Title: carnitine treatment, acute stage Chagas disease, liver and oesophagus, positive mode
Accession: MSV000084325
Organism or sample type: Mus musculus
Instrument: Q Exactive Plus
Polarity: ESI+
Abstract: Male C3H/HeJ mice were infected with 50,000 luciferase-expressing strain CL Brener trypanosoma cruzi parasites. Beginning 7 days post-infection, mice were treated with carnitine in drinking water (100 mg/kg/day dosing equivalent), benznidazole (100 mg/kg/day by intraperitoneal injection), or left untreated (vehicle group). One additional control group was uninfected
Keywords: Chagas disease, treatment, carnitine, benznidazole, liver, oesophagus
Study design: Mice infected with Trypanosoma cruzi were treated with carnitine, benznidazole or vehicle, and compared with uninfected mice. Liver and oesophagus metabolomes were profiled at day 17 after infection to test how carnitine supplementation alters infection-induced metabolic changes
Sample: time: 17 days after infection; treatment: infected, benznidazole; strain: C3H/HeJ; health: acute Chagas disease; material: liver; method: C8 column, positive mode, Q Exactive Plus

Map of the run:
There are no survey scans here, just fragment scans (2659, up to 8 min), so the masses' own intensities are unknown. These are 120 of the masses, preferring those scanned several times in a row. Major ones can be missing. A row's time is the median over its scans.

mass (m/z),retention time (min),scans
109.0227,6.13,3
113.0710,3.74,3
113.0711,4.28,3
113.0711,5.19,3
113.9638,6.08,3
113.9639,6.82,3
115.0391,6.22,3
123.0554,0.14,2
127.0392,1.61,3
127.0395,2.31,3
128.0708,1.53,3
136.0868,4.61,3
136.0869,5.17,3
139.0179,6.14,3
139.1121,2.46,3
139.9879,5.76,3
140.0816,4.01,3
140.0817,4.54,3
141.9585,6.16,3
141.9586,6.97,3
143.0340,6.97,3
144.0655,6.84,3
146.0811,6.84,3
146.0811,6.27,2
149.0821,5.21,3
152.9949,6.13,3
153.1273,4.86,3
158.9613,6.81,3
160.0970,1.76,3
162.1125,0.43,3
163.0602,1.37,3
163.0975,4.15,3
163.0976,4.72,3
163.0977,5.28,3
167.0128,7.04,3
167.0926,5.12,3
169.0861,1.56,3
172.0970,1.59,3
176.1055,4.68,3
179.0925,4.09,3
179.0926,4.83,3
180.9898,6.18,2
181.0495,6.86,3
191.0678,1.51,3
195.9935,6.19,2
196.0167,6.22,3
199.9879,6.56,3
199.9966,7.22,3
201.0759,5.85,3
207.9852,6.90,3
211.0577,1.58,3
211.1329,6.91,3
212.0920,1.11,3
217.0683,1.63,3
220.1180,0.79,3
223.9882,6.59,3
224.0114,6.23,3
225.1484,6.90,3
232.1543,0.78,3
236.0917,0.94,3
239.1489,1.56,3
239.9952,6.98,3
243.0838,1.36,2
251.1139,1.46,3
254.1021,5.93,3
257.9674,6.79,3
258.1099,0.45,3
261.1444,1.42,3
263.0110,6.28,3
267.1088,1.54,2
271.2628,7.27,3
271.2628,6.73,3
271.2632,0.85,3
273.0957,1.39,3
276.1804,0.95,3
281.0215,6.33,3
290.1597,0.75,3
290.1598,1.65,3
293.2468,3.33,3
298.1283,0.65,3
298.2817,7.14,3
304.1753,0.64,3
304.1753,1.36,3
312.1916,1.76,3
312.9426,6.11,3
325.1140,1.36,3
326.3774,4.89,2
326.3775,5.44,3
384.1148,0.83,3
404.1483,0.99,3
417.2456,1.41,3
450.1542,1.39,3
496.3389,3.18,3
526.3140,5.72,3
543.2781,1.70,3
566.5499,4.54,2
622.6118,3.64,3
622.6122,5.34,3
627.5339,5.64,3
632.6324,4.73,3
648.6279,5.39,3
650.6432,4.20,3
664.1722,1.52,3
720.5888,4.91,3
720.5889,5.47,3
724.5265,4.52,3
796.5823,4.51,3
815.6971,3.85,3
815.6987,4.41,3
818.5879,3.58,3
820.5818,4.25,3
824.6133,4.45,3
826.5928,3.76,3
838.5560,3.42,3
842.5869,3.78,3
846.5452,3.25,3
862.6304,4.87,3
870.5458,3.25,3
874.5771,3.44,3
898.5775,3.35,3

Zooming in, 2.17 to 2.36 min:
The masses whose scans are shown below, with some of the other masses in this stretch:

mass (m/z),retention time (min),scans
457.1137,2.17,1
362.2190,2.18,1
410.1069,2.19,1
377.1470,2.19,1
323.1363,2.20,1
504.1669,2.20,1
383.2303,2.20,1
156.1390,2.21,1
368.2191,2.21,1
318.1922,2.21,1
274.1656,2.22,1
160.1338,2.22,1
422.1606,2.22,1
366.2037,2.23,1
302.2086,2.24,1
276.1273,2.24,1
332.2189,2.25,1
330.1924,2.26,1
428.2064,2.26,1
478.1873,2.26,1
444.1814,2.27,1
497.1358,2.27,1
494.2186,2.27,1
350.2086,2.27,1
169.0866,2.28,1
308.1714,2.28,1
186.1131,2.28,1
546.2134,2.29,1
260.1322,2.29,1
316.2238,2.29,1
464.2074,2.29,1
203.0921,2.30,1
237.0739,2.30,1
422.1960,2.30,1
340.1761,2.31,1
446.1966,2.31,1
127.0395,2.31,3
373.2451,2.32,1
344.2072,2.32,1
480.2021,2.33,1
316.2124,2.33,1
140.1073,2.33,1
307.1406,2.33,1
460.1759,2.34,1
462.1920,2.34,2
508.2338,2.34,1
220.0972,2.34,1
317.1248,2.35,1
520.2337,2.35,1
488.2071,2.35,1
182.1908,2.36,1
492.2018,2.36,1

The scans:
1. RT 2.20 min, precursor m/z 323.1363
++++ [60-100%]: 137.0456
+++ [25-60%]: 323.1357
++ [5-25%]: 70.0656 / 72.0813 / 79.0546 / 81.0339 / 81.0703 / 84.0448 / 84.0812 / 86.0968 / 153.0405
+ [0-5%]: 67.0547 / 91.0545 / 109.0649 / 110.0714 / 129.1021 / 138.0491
Low-mass fragments fit 86.0968 C5H12N+, 84.0812 C5H10N+, 84.0448 C4H6NO+, 81.0703 C6H9+, 81.0339 C5H5O+, 79.0546 C6H7+, 72.0813 C4H10N+, 70.0656 C4H8N+. Tentative formulas, best first: C14H19N4O5+ 0.11. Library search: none.

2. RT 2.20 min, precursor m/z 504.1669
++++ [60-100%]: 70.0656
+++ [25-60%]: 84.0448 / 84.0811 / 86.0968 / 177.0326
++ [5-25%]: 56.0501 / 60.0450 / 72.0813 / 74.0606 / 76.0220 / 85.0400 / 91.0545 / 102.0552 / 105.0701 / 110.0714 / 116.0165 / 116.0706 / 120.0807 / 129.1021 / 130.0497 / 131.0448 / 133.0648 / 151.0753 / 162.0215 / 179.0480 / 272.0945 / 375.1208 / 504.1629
Low-mass fragments fit 130.0497 C5H8NO3+, 120.0807 C8H10N+, 116.0706 C5H10NO2+, 110.0714 C5H8N3+, 105.0701 C8H9+, 102.0552 C4H8NO2+, 91.0545 C7H7+, 86.0968 C5H12N+, 85.0400 C3H5N2O+, 84.0811 C5H10N+, 84.0448 C4H6NO+, 74.0606 C3H8NO+, 72.0813 C4H10N+, 70.0656 C4H8N+, 60.0450 C2H6NO+, 56.0501 C3H6N+. Formula: undetermined. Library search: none.

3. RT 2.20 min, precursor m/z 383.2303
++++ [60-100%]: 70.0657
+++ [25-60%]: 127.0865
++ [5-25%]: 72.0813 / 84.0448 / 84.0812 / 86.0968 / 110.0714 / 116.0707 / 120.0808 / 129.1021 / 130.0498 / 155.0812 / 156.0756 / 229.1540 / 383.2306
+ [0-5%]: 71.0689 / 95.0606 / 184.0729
Ion C18H31N4O5+, likely [M+H]+ of C18H30N4O5; structure open. Estimated probability 0.96. Class: Polypeptides.
Peaks: 70.0657 C4H8N+ | 72.0813 C4H10N+ | 84.0448 C4H6NO+ | 84.0812 C5H10N+ | 86.0968 C5H12N+ | 95.0606 C5H7N2+ | 110.0714 C5H8N3+ | 116.0707 C5H10NO2+ | 120.0808 C8H10N+ | 127.0865 C6H11N2O+ | 129.1021 C6H13N2O+ | 130.0498 C5H8NO3+ | 155.0812 C7H11N2O2+ | 229.1540 C11H21N2O3+ (C7H10N2O2 lost) | 383.2306 C18H31N4O5+ precursor

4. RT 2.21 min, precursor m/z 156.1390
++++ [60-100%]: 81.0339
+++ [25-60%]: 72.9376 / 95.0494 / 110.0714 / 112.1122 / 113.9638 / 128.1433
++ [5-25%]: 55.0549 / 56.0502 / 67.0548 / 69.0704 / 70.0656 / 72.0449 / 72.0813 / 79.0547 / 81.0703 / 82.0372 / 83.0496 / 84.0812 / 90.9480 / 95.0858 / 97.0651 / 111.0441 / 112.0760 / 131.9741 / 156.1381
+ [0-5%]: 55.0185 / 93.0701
Neutral losses: C3H9N to 97.0651. Low-mass fragments fit 128.1433 C8H18N+, 112.1122 C7H14N+, 112.0760 C6H10NO+, 97.0651 C6H9O+, 95.0858 C7H11+, 84.0812 C5H10N+, 83.0496 C5H7O+, 81.0703 C6H9+, 72.0813 C4H10N+, 72.0449 C3H6NO+, 70.0656 C4H8N+, 69.0704 C5H9+, 67.0548 C5H7+, 56.0502 C3H6N+, 55.0549 C4H7+. Formula: undetermined. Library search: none.

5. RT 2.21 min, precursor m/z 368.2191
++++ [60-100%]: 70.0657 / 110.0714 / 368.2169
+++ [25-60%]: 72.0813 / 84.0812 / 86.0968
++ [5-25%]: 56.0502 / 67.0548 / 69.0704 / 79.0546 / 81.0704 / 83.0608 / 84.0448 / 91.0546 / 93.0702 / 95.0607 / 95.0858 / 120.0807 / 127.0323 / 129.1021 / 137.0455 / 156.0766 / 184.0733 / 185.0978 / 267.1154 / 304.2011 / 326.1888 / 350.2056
Low-mass fragments fit 156.0766 C6H10N3O2+, 120.0807 C8H10N+, 110.0714 C5H8N3+, 95.0858 C7H11+, 95.0607 C5H7N2+, 93.0702 C7H9+, 91.0546 C7H7+, 86.0968 C5H12N+, 84.0812 C5H10N+, 84.0448 C4H6NO+, 83.0608 C4H7N2+, 81.0704 C6H9+, 79.0546 C6H7+, 72.0813 C4H10N+, 70.0657 C4H8N+, 69.0704 C5H9+, 67.0548 C5H7+, 56.0502 C3H6N+. Tentative formulas, best first: C18H30N3O5+ 0.29. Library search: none.

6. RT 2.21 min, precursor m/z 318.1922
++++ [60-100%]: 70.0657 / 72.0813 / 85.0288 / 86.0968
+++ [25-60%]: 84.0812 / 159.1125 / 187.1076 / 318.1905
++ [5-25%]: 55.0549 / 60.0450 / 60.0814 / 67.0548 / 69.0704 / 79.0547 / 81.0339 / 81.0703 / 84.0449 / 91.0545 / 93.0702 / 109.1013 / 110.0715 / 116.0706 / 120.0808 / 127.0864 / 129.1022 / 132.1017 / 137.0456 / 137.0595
[M+H]+ of CAR 8:1;O2, C15H27NO6 (rule-based lipid annotation). Only the carbons, unsaturation and extra oxygens of the chain are known.
Peaks: 55.0549 C4H7+ | 60.0450 C2H6NO+ | 60.0814 C3H10N+ | 67.0548 C5H7+ | 69.0704 C5H9+ | 70.0657 C4H8N+ | 72.0813 C4H10N+ | 79.0547 C6H7+ | 81.0339 C5H5O+ | 81.0703 C6H9+ | 84.0449 C4H6NO+ | 84.0812 C5H10N+ | 85.0288 C4H5O2+ | 86.0968 C5H12N+ | 91.0545 C7H7+ | 93.0702 C7H9+ | 109.1013 C8H13+ | 116.0706 C5H10NO2+ | 120.0808 C8H10N+ | 132.1017 C6H14NO2+ (C9H14O4 lost) | 137.0456 C4H9O5+ (C11H19NO lost) | 137.0595 C8H9O2+ | 318.1905 C15H28NO6+ precursor

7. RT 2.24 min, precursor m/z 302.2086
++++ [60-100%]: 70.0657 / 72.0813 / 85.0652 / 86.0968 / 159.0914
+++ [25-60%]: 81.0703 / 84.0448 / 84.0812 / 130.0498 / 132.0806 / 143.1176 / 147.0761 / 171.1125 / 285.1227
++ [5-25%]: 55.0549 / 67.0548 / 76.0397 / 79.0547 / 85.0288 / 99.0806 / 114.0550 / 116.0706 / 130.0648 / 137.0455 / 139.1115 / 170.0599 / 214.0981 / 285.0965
Best ion formula, uncertain: C14H28N3O4+. A better scan would help confirm this. Estimated probability 0.64.
Candidates for C14H27N3O4 [M+H]+, with the chance of each: Ala-Val-Ile, CCC(C)C(NC(=O)C(NC(=O)C(C)N)C(C)C)C(=O)O (10%) | Ala-Val-Leu, CC(C)CC(NC(=O)C(NC(=O)C(C)N)C(C)C)C(=O)O (7%) | none of these (83%)
Peaks: 55.0549 C4H7+ | 67.0548 C5H7+ | 70.0657 C4H8N+ | 72.0813 C4H10N+ | 76.0397 C2H6NO2+ | 79.0547 C6H7+ | 81.0703 C6H9+ | 84.0448 C4H6NO+ | 84.0812 C5H10N+ | 85.0288 C4H5O2+ | 85.0652 C5H9O+ | 86.0968 C5H12N+ | 99.0806 C6H11O+ | 114.0550 C5H8NO2+ (C9H20N2O2 lost) | 116.0706 C5H10NO2+ (C9H18N2O2 lost) | 130.0498 C5H8NO3+ (C9H20N2O lost) | 130.0648 C9H8N+ | 132.0806 C9H10N+ | 139.1115 C9H15O+ (C5H13N3O3 lost) | 143.1176 C7H15N2O+ (C7H13NO3 lost) | 147.0761 C5H11N2O3+ (C9H17NO lost) | 159.0914 C10H11N2+ | 171.1125 C8H15N2O2+ (C6H13NO2 lost)

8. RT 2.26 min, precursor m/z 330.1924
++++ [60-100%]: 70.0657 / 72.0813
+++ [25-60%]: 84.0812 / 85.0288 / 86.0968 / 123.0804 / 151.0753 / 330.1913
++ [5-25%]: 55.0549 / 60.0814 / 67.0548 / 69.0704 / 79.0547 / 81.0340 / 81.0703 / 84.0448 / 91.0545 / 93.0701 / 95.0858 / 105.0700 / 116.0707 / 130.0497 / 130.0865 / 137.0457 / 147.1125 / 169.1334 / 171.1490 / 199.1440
acylcarnitine; CAR 9:2;O2; C16H27NO6; [M+H]+. Only the carbons, unsaturation and extra oxygens of the chain are known.
Peaks: 55.0549 C4H7+ | 60.0814 C3H10N+ | 67.0548 C5H7+ | 69.0704 C5H9+ | 70.0657 C4H8N+ | 72.0813 C4H10N+ | 79.0547 C6H7+ | 81.0340 C5H5O+ | 81.0703 C6H9+ | 84.0448 C4H6NO+ | 84.0812 C5H10N+ | 85.0288 C4H5O2+ | 86.0968 C5H12N+ | 91.0545 C7H7+ | 93.0701 C7H9+ | 95.0858 C7H11+ | 105.0700 C8H9+ | 116.0707 C5H10NO2+ | 123.0804 C8H11O+ | 130.0497 C5H8NO3+ | 130.0865 C6H12NO2+ | 151.0753 C9H11O2+ (C7H17NO4 lost) | 330.1913 C16H28NO6+ precursor

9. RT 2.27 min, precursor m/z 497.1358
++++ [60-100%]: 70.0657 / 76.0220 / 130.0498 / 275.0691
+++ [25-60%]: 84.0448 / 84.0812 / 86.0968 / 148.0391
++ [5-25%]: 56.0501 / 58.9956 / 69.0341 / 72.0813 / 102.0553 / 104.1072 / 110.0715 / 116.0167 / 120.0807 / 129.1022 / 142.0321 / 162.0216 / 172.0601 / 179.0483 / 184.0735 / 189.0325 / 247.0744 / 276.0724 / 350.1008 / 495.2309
Best ion formula, uncertain: C20H25N4O9S+. A better scan would help confirm this. Estimated probability 0.71.
Candidates for C20H24N4O9S [M+H]+, with the chance of each: CC(=O)NC(CCC(=O)NC(CSC(=O)c1ccccc1NC=O)C(=O)NCC(=O)O)C(=O)O (in silico) (11%) | none of these (89%)
Peaks: 56.0501 C3H6N+ | 58.9956 C2H3S+ | 69.0341 C4H5O+ | 70.0657 C4H8N+ | 72.0813 C4H10N+ | 76.0220 C2H6NS+ | 84.0448 C4H6NO+ | 84.0812 C5H10N+ | 86.0968 C5H12N+ | 102.0553 C4H8NO2+ | 104.1072 C5H14NO+ | 110.0715 C5H8N3+ | 116.0167 C4H6NOS+ | 120.0807 C8H10N+ | 129.1022 C6H13N2O+ | 130.0498 C5H8NO3+ | 142.0321 C6H8NOS+ | 148.0391 C8H6NO2+ | 172.0601 C7H10NO4+ | 179.0483 C5H11N2O3S+ | 275.0691 C10H15N2O5S+

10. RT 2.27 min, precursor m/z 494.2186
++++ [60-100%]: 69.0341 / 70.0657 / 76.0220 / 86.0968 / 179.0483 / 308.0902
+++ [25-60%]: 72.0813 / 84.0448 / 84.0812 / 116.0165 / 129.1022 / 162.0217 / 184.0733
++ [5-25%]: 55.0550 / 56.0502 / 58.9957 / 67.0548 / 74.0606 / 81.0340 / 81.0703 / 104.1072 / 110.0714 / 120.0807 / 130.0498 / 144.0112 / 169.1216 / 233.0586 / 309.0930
Low-mass fragments fit 130.0498 C5H8NO3+, 120.0807 C8H10N+, 110.0714 C5H8N3+, 104.1072 C5H14NO+, 86.0968 C5H12N+, 84.0812 C5H10N+, 84.0448 C4H6NO+, 81.0703 C6H9+, 81.0340 C5H5O+, 74.0606 C3H8NO+, 72.0813 C4H10N+, 70.0657 C4H8N+, 69.0341 C4H5O+, 67.0548 C5H7+, 56.0502 C3H6N+, 55.0550 C4H7+. Formula: undetermined. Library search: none. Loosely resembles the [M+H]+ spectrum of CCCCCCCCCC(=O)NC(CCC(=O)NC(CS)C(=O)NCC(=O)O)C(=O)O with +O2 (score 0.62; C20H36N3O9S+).

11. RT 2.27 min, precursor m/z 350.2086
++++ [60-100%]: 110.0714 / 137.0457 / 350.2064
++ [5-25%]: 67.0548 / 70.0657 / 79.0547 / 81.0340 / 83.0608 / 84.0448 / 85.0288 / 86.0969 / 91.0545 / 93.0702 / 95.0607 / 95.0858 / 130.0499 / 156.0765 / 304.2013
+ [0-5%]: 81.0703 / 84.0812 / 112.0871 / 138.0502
Low-mass fragments fit 156.0765 C6H10N3O2+, 130.0499 C5H8NO3+, 110.0714 C5H8N3+, 95.0858 C7H11+, 95.0607 C5H7N2+, 93.0702 C7H9+, 91.0545 C7H7+, 86.0969 C5H12N+, 85.0288 C4H5O2+, 84.0448 C4H6NO+, 83.0608 C4H7N2+, 81.0340 C5H5O+, 79.0547 C6H7+, 70.0657 C4H8N+, 67.0548 C5H7+. Formula: undetermined. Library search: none.

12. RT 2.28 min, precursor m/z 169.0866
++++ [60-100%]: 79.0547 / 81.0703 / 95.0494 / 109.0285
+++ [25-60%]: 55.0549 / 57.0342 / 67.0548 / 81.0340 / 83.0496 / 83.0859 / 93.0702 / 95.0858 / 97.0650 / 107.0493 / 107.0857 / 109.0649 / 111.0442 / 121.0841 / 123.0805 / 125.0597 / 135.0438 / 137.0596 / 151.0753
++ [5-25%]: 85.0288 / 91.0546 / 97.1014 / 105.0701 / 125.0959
Neutral losses: CH2O2 to 123.0805, C2H4O2 to 109.0649, C2H2O3 to 95.0858, C3H2O3 to 83.0859. Low-mass fragments fit 107.0857 C8H11+, 105.0701 C8H9+, 97.1014 C7H13+, 97.0650 C6H9O+, 95.0858 C7H11+, 95.0494 C6H7O+, 93.0702 C7H9+, 91.0546 C7H7+, 85.0288 C4H5O2+, 83.0859 C6H11+, 83.0496 C5H7O+, 81.0703 C6H9+, 81.0340 C5H5O+, 79.0547 C6H7+, 67.0548 C5H7+, 57.0342 C3H5O+, 55.0549 C4H7+. Formula: undetermined. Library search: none.

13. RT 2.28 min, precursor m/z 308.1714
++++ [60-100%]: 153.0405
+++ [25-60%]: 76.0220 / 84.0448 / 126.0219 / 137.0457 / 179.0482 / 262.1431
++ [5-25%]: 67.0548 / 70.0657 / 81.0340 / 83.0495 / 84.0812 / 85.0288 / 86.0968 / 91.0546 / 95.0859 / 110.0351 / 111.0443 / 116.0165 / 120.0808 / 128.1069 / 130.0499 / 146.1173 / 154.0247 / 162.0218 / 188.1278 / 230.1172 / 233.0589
Best ion formula, uncertain: C13H26NO7+. This spectrum alone may not be enough to confirm it. Estimated probability 0.69.
Peaks: 67.0548 C5H7+ | 70.0657 C4H8N+ | 81.0340 C5H5O+ | 83.0495 C5H7O+ | 84.0448 C4H6NO+ | 84.0812 C5H10N+ | 85.0288 C4H5O2+ | 86.0968 C5H12N+ | 91.0546 C7H7+ | 95.0859 C7H11+ | 111.0443 C6H7O2+ | 120.0808 C8H10N+ | 128.1069 C7H14NO+ (C6H12O6 lost) | 130.0499 C5H8NO3+ (C8H18O4 lost) | 137.0457 C4H9O5+ (C9H17NO2 lost) | 146.1173 C7H16NO2+ (C6H10O5 lost) | 153.0405 C4H9O6+ (C9H17NO lost) | 188.1278 C9H18NO3+ (C4H8O4 lost)

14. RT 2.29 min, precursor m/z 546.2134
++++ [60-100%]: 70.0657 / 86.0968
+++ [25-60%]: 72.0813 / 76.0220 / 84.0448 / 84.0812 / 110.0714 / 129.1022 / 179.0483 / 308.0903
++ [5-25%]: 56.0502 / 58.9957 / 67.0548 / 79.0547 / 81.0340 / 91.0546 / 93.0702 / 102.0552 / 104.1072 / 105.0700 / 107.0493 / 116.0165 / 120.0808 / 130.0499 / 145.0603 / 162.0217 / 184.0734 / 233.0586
Low-mass fragments fit 145.0603 C5H9N2O3+, 130.0499 C5H8NO3+, 120.0808 C8H10N+, 110.0714 C5H8N3+, 105.0700 C8H9+, 104.1072 C5H14NO+, 102.0552 C4H8NO2+, 93.0702 C7H9+, 91.0546 C7H7+, 86.0968 C5H12N+, 84.0812 C5H10N+, 84.0448 C4H6NO+, 81.0340 C5H5O+, 79.0547 C6H7+, 72.0813 C4H10N+, 70.0657 C4H8N+, 67.0548 C5H7+, 56.0502 C3H6N+. Formula: undetermined. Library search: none.

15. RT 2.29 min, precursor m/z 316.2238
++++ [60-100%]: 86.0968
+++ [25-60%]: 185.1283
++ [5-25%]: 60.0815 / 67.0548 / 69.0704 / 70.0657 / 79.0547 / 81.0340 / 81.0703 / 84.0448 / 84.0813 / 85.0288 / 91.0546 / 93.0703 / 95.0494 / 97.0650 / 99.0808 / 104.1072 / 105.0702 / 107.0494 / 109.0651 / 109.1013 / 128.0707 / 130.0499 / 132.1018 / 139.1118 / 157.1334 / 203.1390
Ion C15H30N3O4+, likely [M+H]+ of C15H29N3O4; structure open. A better scan would help confirm this. Estimated probability 0.80.
Peaks: 60.0815 C3H10N+ | 67.0548 C5H7+ | 69.0704 C5H9+ | 70.0657 C4H8N+ | 79.0547 C6H7+ | 81.0340 C5H5O+ | 81.0703 C6H9+ | 84.0448 C4H6NO+ | 84.0813 C5H10N+ | 85.0288 C4H5O2+ | 86.0968 C5H12N+ | 91.0546 C7H7+ | 93.0703 C7H9+ | 95.0494 C6H7O+ | 97.0650 C6H9O+ | 99.0808 C6H11O+ | 104.1072 C5H14NO+ | 105.0702 C8H9+ | 107.0494 C7H7O+ | 109.0651 C7H9O+ | 109.1013 C8H13+ | 128.0707 C6H10NO2+ (C9H20N2O2 lost) | 130.0499 C5H8NO3+ (C10H22N2O lost) | 132.1018 C6H14NO2+ (C9H16N2O2 lost) | 139.1118 C9H15O+ (C6H15N3O3 lost) | 157.1334 C8H17N2O+ (C7H13NO3 lost) | 185.1283 C9H17N2O2+ (C6H13NO2 lost) | 203.1390 C9H19N2O3+ (C6H11NO lost)

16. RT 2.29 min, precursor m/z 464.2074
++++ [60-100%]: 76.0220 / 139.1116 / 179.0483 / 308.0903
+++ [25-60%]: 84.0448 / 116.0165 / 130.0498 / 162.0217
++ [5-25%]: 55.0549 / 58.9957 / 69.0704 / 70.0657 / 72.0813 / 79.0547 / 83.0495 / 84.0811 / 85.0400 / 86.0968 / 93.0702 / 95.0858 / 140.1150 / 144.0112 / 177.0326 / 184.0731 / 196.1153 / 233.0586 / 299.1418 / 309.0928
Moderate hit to 4-hydroxynonenal glutathione, CCCCCC(O)C(CC=O)SCC(NC(=O)CCC(N)C(=O)O)C(=O)NCC(=O)O; C19H33N3O8S as [M+H]+. The formula is firmer than the structure. (Organic acids and derivatives / Carboxylic acids and derivatives).
Peaks: 76.0220 C2H6NS+ | 83.0495 C5H7O+ | 84.0448 C4H6NO+ | 84.0811 C5H10N+ | 86.0968 C5H12N+ | 116.0165 C4H6NOS+ | 130.0498 C5H8NO3+ | 139.1116 C9H15O+ | 162.0217 C5H8NO3S+ | 179.0483 C5H11N2O3S+ | 196.1153 C11H18NS+ | 308.0903 C10H18N3O6S+ (C9H16O2 lost)

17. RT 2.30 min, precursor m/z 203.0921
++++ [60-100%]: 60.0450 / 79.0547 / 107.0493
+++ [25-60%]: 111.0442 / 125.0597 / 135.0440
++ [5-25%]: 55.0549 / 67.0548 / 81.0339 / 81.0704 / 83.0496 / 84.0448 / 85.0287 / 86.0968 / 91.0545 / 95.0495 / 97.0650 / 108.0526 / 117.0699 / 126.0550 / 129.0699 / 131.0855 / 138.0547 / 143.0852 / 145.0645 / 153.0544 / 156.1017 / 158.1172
Low-mass fragments fit 143.0852 C11H11+, 131.0855 C10H11+, 97.0650 C6H9O+, 95.0495 C6H7O+, 85.0287 C4H5O2+, 84.0448 C4H6NO+, 83.0496 C5H7O+, 81.0704 C6H9+, 81.0339 C5H5O+, 79.0547 C6H7+, 67.0548 C5H7+, 60.0450 C2H6NO+, 55.0549 C4H7+. Tentative formulas, best first: C10H11N4O+ 0.18. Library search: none.

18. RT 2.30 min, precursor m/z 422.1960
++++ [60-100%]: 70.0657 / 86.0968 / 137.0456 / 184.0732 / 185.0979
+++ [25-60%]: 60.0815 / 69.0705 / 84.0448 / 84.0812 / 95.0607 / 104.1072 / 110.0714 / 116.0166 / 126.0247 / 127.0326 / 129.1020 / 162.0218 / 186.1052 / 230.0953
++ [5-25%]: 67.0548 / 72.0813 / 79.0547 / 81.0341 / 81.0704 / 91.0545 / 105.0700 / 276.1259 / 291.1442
Low-mass fragments fit 110.0714 C5H8N3+, 105.0700 C8H9+, 104.1072 C5H14NO+, 95.0607 C5H7N2+, 91.0545 C7H7+, 86.0968 C5H12N+, 84.0812 C5H10N+, 84.0448 C4H6NO+, 81.0704 C6H9+, 81.0341 C5H5O+, 79.0547 C6H7+, 72.0813 C4H10N+, 70.0657 C4H8N+, 69.0705 C5H9+, 67.0548 C5H7+, 60.0815 C3H10N+. Formula: undetermined. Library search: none.

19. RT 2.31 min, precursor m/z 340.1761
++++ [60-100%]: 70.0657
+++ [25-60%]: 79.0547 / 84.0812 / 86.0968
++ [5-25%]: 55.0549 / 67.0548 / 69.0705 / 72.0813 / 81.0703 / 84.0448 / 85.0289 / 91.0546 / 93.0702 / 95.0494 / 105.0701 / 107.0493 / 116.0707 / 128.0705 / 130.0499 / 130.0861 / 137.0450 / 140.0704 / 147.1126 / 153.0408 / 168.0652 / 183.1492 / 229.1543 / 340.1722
Tentative formulas, best first: C17H26NO6+ 0.61; C18H22N5O2+ 0.11. If C17H26NO6+: assigned product ions: 168.0652 C8H10NO3+, 137.0450 C4H9O5+, 107.0493 C7H7O+, 105.0701 C8H9+, 95.0494 C6H7O+, 93.0702 C7H9+, 91.0546 C7H7+, 85.0289 C4H5O2+, 81.0703 C6H9+, 79.0547 C6H7+, 69.0705 C5H9+, 67.0548 C5H7+, 55.0549 C4H7+. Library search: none.

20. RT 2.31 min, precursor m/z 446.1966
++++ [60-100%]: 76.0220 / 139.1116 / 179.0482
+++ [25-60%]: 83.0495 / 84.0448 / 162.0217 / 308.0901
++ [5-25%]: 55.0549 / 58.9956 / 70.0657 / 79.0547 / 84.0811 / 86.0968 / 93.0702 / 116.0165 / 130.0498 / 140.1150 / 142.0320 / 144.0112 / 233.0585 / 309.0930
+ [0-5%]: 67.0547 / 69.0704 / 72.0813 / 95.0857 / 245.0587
Elutes with scan 16, and together they fit one molecule, C19H33N3O8S, as [M+H]+ there and [M+H-H2O]+ here. That would make the ion C19H32N3O7S+.
Peaks: 58.9956 C2H3S+ | 67.0547 C5H7+ | 69.0704 C5H9+ | 76.0220 C2H6NS+ | 79.0547 C6H7+ | 83.0495 C5H7O+ | 84.0448 C4H6NO+ | 95.0857 C7H11+ | 116.0165 C4H6NOS+ | 130.0498 C5H8NO3+ | 139.1116 C9H15O+ | 142.0320 C6H8NOS+ | 144.0112 C5H6NO2S+ | 162.0217 C5H8NO3S+ | 179.0482 C5H11N2O3S+ | 308.0901 C10H18N3O6S+ (C9H14O lost)

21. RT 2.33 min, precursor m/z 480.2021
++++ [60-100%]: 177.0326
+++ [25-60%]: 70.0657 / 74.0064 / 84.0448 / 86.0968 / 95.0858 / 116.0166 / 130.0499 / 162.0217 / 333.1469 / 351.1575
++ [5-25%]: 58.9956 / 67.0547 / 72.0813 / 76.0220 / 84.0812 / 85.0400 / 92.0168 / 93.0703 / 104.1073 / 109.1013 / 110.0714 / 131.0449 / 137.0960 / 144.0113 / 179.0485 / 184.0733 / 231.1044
Low-mass fragments fit 130.0499 C5H8NO3+, 110.0714 C5H8N3+, 109.1013 C8H13+, 104.1073 C5H14NO+, 95.0858 C7H11+, 93.0703 C7H9+, 86.0968 C5H12N+, 85.0400 C3H5N2O+, 84.0812 C5H10N+, 84.0448 C4H6NO+, 72.0813 C4H10N+, 70.0657 C4H8N+, 67.0547 C5H7+. Formula: undetermined. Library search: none.

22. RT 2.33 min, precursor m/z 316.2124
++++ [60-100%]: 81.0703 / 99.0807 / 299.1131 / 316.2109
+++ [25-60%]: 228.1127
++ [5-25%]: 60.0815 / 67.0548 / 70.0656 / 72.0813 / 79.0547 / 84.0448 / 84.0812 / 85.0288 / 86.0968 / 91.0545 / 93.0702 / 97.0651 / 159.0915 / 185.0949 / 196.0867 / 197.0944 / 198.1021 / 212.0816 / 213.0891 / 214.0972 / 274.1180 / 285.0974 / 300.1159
Best ion formula, uncertain: C16H30NO5+. A better scan would help confirm this.

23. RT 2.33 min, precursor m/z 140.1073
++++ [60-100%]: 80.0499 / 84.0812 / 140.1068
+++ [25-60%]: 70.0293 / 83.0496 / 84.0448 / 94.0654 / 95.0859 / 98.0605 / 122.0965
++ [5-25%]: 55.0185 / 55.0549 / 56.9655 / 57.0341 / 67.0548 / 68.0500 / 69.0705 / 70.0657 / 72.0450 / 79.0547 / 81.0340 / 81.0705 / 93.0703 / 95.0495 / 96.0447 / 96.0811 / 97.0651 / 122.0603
The ion is C8H14NO+. Estimated probability 0.98.
Peaks: 55.0185 C3H3O+ (C5H11N lost) | 55.0549 C4H7+ (C4H7NO lost) | 57.0341 C3H5O+ (C5H9N lost) | 67.0548 C5H7+ (C3H7NO lost) | 68.0500 C4H6N+ (C4H8O lost) | 69.0705 C5H9+ (C3H5NO lost) | 70.0293 C3H4NO+ (C5H10 lost) | 70.0657 C4H8N+ (C4H6O lost) | 72.0450 C3H6NO+ (C5H8 lost) | 79.0547 C6H7+ (C2H7NO lost) | 80.0499 C5H6N+ (C3H8O lost) | 81.0340 C5H5O+ (C3H9N lost) | 81.0705 C6H9+ (C2H5NO lost) | 83.0496 C5H7O+ (C3H7N lost) | 84.0448 C4H6NO+ (C4H8 lost) | 84.0812 C5H10N+ (C3H4O lost) | 93.0703 C7H9+ (CH5NO lost) | 94.0654 C6H8N+ (C2H6O lost) | 95.0495 C6H7O+ (C2H7N lost) | 95.0859 C7H11+ (CH3NO lost) | 96.0447 C5H6NO+ (C3H8 lost) | 96.0811 C6H10N+ (C2H4O lost) | 97.0651 C6H9O+ (C2H5N lost) | 98.0605 C5H8NO+ (C3H6 lost) | 122.0965 C8H12N+ (H2O lost) | 140.1068 C8H14NO+ precursor

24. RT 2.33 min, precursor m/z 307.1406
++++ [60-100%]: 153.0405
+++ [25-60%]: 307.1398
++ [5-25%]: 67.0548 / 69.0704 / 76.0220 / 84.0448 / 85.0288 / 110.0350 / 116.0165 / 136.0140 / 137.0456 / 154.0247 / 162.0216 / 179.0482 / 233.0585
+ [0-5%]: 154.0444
Low-mass fragments fit 110.0350 C4H4N3O+, 85.0288 C4H5O2+, 84.0448 C4H6NO+, 69.0704 C5H9+, 67.0548 C5H7+. Formula: undetermined. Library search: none.

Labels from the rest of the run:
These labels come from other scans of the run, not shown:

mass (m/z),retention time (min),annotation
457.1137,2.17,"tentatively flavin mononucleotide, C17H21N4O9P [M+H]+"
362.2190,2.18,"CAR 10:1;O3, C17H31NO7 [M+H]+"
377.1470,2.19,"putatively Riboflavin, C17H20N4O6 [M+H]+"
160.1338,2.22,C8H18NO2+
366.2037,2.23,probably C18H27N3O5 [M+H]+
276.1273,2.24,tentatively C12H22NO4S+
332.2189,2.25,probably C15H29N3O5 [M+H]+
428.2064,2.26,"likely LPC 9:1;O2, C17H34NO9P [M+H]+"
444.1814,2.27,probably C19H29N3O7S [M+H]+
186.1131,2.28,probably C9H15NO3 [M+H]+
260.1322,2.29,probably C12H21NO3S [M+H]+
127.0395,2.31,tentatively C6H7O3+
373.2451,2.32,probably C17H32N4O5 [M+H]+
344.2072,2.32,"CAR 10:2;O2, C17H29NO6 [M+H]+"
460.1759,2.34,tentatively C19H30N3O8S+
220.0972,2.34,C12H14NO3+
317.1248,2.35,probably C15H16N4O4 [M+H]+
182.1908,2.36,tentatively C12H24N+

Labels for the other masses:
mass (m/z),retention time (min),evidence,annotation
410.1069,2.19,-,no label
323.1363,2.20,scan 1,no label
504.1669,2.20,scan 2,no label
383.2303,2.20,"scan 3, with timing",probably [M+NH4]+ of the molecule that gives 366.2037 (C18H27N3O5)
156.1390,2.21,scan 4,no label
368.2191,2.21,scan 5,no label
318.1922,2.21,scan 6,"CAR 8:1;O2, C15H27NO6 [M+H]+"
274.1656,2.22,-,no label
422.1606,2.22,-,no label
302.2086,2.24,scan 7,tentatively C14H28N3O4+
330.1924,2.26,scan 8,"CAR 9:2;O2, C16H27NO6 [M+H]+"
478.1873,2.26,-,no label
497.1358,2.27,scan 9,tentatively C20H25N4O9S+
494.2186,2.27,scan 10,no label
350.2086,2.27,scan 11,no label
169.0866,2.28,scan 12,no label
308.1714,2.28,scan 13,tentatively C13H26NO7+
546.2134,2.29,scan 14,no label
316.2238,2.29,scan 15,probably C15H29N3O4 [M+H]+
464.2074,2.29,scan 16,"tentatively 4-hydroxynonenal glutathione or an isomer, C19H33N3O8S [M+H]+"
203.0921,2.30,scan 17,no label
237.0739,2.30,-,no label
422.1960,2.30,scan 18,no label
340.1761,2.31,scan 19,no label
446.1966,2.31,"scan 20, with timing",probably [M+H-H2O]+ of the molecule that gives 464.2074 (tentatively 4-hydroxynonenal glutathione or an isomer)
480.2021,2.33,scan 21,no label
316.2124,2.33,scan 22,tentatively C16H30NO5+
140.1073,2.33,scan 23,C8H14NO+
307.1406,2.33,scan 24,no label
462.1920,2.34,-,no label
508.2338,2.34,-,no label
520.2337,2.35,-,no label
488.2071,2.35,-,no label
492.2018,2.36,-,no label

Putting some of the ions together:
- At 2.23 min, 2 masses probably come from one molecule, C18H27N3O5: 366.2037 [M+H]+ and 383.2303 [M+NH4]+.
- At 2.29 min, 2 masses probably come from one molecule, tentatively 4-hydroxynonenal glutathione or an isomer (C19H33N3O8S): 464.2074 [M+H]+ and 446.1966 [M+H-H2O]+.